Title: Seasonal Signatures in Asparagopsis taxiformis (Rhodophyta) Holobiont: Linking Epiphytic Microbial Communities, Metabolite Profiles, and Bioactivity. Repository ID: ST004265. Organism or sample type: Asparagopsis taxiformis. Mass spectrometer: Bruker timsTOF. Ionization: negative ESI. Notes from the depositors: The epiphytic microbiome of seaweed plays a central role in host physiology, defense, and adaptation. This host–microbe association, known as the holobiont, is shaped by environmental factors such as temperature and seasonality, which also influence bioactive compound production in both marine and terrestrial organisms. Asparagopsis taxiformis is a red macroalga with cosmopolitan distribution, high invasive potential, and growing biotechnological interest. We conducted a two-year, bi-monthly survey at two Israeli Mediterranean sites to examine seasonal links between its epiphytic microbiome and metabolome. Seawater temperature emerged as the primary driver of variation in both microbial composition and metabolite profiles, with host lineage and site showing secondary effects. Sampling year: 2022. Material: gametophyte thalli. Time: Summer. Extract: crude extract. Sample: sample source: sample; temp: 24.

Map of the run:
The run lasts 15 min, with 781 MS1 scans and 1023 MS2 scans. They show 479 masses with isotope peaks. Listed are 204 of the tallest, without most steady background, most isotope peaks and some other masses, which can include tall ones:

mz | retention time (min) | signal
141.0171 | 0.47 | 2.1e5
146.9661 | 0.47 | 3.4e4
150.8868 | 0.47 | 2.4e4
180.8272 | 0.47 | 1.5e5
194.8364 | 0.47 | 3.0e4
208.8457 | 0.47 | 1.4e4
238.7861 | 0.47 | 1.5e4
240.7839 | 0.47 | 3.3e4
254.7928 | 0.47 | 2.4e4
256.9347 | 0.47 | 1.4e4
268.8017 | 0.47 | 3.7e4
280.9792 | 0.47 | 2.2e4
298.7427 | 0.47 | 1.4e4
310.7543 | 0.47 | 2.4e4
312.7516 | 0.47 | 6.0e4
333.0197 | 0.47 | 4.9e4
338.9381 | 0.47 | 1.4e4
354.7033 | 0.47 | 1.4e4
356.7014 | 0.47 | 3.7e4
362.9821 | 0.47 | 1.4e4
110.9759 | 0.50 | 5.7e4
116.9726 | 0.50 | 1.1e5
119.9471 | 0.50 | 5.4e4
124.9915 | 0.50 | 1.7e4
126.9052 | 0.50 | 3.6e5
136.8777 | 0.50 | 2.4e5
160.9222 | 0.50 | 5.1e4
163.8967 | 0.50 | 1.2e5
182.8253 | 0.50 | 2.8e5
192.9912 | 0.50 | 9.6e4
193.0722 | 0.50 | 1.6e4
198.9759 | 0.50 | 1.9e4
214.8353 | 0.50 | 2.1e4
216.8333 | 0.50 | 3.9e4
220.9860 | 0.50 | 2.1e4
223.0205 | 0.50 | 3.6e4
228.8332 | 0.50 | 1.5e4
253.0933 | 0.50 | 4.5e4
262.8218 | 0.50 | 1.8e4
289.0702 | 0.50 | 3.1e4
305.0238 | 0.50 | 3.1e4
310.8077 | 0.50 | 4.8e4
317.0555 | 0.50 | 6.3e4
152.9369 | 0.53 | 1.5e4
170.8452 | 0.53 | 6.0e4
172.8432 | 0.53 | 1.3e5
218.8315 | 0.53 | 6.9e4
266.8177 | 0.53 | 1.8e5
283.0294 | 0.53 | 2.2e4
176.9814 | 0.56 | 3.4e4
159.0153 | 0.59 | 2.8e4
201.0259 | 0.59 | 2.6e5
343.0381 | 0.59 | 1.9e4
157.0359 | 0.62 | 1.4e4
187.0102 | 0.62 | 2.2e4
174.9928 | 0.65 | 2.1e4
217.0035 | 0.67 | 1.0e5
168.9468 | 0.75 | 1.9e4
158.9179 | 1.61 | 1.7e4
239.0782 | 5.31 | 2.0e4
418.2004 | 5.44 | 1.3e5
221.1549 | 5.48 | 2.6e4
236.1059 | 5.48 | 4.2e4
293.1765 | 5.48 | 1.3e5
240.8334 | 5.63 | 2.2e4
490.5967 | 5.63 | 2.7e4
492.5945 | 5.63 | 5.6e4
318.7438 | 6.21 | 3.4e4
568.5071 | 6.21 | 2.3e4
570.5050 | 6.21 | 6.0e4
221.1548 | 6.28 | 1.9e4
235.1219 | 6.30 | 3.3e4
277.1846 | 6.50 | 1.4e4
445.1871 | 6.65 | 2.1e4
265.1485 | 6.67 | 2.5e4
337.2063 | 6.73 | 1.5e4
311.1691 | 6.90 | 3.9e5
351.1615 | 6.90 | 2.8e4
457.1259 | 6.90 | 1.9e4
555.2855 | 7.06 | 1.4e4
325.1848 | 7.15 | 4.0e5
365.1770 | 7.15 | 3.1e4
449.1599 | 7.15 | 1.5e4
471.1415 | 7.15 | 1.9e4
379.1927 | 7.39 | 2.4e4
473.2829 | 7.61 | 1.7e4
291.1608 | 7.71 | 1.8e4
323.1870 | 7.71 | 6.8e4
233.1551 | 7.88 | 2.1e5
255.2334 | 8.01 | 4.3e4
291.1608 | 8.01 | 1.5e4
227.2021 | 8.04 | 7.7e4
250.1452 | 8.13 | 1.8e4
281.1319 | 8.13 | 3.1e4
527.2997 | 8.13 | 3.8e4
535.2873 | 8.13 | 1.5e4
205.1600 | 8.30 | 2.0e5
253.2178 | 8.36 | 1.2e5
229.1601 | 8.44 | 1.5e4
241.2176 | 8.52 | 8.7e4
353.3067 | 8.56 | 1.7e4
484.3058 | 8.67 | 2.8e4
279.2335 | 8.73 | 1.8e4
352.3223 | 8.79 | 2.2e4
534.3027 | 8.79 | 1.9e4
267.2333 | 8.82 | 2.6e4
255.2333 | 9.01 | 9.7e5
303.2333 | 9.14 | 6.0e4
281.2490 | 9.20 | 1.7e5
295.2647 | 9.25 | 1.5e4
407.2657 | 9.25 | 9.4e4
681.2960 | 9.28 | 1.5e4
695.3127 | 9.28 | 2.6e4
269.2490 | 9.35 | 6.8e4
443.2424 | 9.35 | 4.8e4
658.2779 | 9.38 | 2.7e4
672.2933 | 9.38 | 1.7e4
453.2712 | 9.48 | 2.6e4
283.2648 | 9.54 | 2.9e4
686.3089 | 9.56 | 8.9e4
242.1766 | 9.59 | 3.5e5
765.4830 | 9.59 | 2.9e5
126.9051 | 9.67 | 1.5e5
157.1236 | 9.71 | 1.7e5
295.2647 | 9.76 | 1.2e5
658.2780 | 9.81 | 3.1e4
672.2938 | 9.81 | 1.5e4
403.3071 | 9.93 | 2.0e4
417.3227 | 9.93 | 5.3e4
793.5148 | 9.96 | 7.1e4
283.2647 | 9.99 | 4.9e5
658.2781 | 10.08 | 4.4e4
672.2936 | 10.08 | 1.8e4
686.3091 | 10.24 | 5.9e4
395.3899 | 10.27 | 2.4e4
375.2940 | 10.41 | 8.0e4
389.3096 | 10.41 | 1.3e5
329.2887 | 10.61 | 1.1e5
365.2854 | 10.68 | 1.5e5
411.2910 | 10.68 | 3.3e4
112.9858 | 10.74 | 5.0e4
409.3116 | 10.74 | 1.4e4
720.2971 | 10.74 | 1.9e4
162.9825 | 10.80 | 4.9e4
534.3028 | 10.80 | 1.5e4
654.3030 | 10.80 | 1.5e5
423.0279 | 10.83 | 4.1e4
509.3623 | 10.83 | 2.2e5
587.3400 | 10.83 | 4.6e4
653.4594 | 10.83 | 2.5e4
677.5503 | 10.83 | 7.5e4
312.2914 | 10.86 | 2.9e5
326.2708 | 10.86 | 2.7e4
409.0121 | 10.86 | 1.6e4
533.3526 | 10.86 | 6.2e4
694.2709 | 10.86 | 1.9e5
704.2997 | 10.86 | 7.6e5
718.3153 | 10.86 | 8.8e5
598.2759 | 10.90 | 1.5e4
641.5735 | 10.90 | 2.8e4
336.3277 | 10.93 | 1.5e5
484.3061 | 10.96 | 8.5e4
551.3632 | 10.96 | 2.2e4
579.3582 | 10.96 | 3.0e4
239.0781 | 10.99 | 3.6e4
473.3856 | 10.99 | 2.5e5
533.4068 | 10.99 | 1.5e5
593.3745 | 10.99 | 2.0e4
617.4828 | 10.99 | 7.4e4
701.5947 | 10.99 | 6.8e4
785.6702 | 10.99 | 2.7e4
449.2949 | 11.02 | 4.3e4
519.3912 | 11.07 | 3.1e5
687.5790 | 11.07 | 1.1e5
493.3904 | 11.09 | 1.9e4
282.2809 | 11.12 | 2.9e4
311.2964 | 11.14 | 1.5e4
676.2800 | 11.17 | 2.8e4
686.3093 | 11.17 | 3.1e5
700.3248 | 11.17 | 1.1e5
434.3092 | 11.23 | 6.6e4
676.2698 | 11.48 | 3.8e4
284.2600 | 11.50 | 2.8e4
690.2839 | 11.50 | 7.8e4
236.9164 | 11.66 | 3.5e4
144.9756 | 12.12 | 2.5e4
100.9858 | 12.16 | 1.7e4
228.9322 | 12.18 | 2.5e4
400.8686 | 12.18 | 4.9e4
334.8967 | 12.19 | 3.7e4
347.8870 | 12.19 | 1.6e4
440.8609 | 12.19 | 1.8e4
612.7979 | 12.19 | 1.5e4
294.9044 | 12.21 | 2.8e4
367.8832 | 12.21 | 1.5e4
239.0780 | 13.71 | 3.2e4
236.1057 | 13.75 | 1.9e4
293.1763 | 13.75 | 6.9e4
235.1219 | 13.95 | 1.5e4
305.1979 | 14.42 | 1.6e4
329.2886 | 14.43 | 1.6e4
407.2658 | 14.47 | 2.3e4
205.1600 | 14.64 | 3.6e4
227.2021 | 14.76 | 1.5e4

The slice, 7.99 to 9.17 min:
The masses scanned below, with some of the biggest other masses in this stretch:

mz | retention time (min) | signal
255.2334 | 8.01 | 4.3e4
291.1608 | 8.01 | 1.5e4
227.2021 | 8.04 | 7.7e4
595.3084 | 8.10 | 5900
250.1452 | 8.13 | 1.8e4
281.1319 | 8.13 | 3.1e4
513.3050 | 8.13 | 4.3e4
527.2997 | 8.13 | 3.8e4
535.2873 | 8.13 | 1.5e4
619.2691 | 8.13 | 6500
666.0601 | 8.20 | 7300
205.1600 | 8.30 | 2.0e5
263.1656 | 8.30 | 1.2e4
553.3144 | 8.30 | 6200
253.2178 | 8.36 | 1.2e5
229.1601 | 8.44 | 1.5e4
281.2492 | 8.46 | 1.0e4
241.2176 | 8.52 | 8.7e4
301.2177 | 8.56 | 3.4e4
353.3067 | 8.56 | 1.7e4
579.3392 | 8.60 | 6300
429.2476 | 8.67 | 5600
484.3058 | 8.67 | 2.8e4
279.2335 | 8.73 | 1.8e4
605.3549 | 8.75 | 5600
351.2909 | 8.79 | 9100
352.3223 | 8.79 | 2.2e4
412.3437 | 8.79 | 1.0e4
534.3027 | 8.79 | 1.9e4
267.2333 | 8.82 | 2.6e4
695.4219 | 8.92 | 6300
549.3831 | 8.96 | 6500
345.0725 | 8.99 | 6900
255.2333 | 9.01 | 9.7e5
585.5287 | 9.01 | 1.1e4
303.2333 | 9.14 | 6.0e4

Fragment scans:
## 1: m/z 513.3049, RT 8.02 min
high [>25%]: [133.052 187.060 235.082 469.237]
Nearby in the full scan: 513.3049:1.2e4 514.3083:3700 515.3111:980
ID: Tentative composition C25H46NaO9-. Another ion of the same compound would help confirm this.

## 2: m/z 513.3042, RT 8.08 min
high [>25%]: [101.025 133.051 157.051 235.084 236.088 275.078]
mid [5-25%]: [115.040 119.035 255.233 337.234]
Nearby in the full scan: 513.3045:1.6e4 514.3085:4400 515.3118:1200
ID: Tentative composition C25H46NaO9-. Another ion of the same compound would help confirm this.
Fragment ions: 101.025 C4H5O3-; 115.040 C5H7O3-; 119.035 C4H7O4-; 133.051 C5H9O4-; 157.051 C7H9O4-; 255.233 C16H31O2-; 275.078 C11H15O8-

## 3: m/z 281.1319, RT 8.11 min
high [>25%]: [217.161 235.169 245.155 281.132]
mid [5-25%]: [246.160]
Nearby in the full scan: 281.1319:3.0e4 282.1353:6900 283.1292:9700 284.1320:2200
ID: Tentative composition C16H22ClO2-.
Fragment ions: 217.161 C15H21O- (loss of CHClO); 245.155 C16H21O2- (loss of HCl); 281.132 C16H22ClO2- precursor
Possible structures for C16H23ClO2 [M-H]- (probability): 0.21 2-(3,5-ditert-butyl-4-hydroxyphenyl)acetyl chloride, CC(C)(C)c1cc(CC(=O)Cl)cc(C(C)(C)C)c1O; 0.05 2-chloro-1-(3,5-ditert-butyl-4-hydroxyphenyl)ethanone, CC(C)(C)c1cc(C(=O)CCl)cc(C(C)(C)C)c1O; 0.74 not listed

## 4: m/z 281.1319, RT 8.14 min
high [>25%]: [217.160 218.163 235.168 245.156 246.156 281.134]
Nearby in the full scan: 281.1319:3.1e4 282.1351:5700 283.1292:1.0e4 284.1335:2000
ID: Tentative composition C16H22ClO2-.

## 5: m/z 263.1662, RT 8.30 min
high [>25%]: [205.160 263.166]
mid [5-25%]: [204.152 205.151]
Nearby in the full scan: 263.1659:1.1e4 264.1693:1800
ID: Tentative composition C16H23O3-.
Fragment ions: 204.152 C14H20O-•; 205.160 C14H21O- (loss of C2H2O2); 263.166 C16H23O3- precursor
Possible structures for C16H24O3 [M-H]- (probability): 0.18 2-(4-octylphenoxy)acetic acid, CCCCCCCCc1ccc(OCC(=O)O)cc1; 0.03 2-(3-octylphenoxy)acetic acid, CCCCCCCCc1cccc(OCC(=O)O)c1; 0.79 not listed

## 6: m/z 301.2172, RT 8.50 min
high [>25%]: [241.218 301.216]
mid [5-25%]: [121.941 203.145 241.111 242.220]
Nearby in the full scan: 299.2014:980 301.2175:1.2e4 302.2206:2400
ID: C20H29O2-; most likely C20H30O2 as [M-H]-. No structure assigned.

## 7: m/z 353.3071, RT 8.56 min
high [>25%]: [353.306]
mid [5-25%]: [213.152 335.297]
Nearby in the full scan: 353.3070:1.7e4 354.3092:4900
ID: The ion is C22H41O3-.

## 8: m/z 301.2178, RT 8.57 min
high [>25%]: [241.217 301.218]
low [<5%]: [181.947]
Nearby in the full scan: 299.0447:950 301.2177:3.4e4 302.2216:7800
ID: The ion is C20H29O2-. A better scan would help confirm this.

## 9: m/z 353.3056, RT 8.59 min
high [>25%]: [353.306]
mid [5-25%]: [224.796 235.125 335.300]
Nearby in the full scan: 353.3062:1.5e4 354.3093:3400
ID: The ion is C22H41O3-. A better scan would help confirm this.

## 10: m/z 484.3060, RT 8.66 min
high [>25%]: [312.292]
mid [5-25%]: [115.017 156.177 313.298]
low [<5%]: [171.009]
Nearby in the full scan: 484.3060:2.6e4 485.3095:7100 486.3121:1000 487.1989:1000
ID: Ranked ion formulas (unconfirmed): C22H47NO8P- 0.28.

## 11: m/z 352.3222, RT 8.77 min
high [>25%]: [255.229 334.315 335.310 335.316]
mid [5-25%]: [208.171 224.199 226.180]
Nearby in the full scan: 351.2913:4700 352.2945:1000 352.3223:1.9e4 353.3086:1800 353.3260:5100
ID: The ion is C22H42NO2-. A better scan would help confirm this.

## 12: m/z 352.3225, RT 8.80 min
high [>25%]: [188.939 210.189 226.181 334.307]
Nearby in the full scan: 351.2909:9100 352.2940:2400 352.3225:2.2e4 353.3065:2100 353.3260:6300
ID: Tentative composition C22H42NO2-.

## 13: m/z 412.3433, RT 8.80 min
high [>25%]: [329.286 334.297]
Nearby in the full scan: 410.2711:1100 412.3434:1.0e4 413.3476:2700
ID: The ion is C24H46NO4-. Another ion of the same compound would help confirm this.
Fragment ions: 329.286 C23H37O-; 334.297 C18H40NO4- (loss of C6H6)

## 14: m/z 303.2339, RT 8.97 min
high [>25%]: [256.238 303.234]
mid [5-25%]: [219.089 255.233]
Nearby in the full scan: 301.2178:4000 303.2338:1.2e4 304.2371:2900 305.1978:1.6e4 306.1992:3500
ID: Tentative composition C20H31O2-. A better scan would help confirm this.

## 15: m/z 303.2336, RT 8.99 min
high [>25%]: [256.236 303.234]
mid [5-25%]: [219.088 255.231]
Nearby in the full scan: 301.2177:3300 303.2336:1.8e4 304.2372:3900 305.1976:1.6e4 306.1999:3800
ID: Tentative composition C20H31O2-. A better scan would help confirm this.

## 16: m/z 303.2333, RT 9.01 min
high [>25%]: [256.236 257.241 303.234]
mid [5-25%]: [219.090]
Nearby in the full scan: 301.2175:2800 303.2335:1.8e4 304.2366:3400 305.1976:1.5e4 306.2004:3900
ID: Tentative composition C20H31O2-. A better scan would help confirm this. Much of the strong signal is not assigned to this ion.

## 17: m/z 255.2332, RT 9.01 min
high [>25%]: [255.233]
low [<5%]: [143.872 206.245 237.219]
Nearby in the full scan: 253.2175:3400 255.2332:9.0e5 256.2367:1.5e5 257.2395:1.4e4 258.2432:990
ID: C16H31O2-; most likely C16H32O2 as [M-H]-. No structure assigned.

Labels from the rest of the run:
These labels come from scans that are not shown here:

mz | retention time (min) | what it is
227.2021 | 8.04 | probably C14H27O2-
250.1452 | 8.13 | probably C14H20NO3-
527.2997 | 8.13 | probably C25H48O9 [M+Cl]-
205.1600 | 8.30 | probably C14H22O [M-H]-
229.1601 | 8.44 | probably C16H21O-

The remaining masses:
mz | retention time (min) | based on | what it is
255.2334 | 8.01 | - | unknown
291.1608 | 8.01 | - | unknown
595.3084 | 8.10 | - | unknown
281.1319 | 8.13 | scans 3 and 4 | tentatively C16H22ClO2-
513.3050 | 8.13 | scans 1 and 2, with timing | probably [M+Na-2H]- of the molecule that gives 527.2997 (C25H48O9)
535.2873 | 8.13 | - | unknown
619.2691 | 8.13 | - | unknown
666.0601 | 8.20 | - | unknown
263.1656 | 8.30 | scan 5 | tentatively C16H23O3-
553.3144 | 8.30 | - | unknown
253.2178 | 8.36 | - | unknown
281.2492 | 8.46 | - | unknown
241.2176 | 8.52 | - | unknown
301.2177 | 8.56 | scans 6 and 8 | probably C20H30O2 [M-H]-
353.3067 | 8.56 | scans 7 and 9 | probably C22H41O3-
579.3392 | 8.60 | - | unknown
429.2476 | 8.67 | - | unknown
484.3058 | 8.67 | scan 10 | unknown
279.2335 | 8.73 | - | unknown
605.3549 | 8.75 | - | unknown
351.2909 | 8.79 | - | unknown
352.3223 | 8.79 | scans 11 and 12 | probably C22H42NO2-
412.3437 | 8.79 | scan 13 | probably C24H46NO4-
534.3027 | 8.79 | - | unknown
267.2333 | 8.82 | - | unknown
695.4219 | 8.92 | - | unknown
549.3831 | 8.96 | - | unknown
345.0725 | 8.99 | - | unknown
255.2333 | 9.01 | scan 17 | probably C16H32O2 [M-H]-
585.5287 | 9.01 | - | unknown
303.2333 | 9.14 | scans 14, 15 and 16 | tentatively C20H31O2-

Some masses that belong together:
- At 8.13 min, 2 masses probably come from one molecule, C25H48O9: 527.2997 [M+Cl]- and 513.3050 [M+Na-2H]-.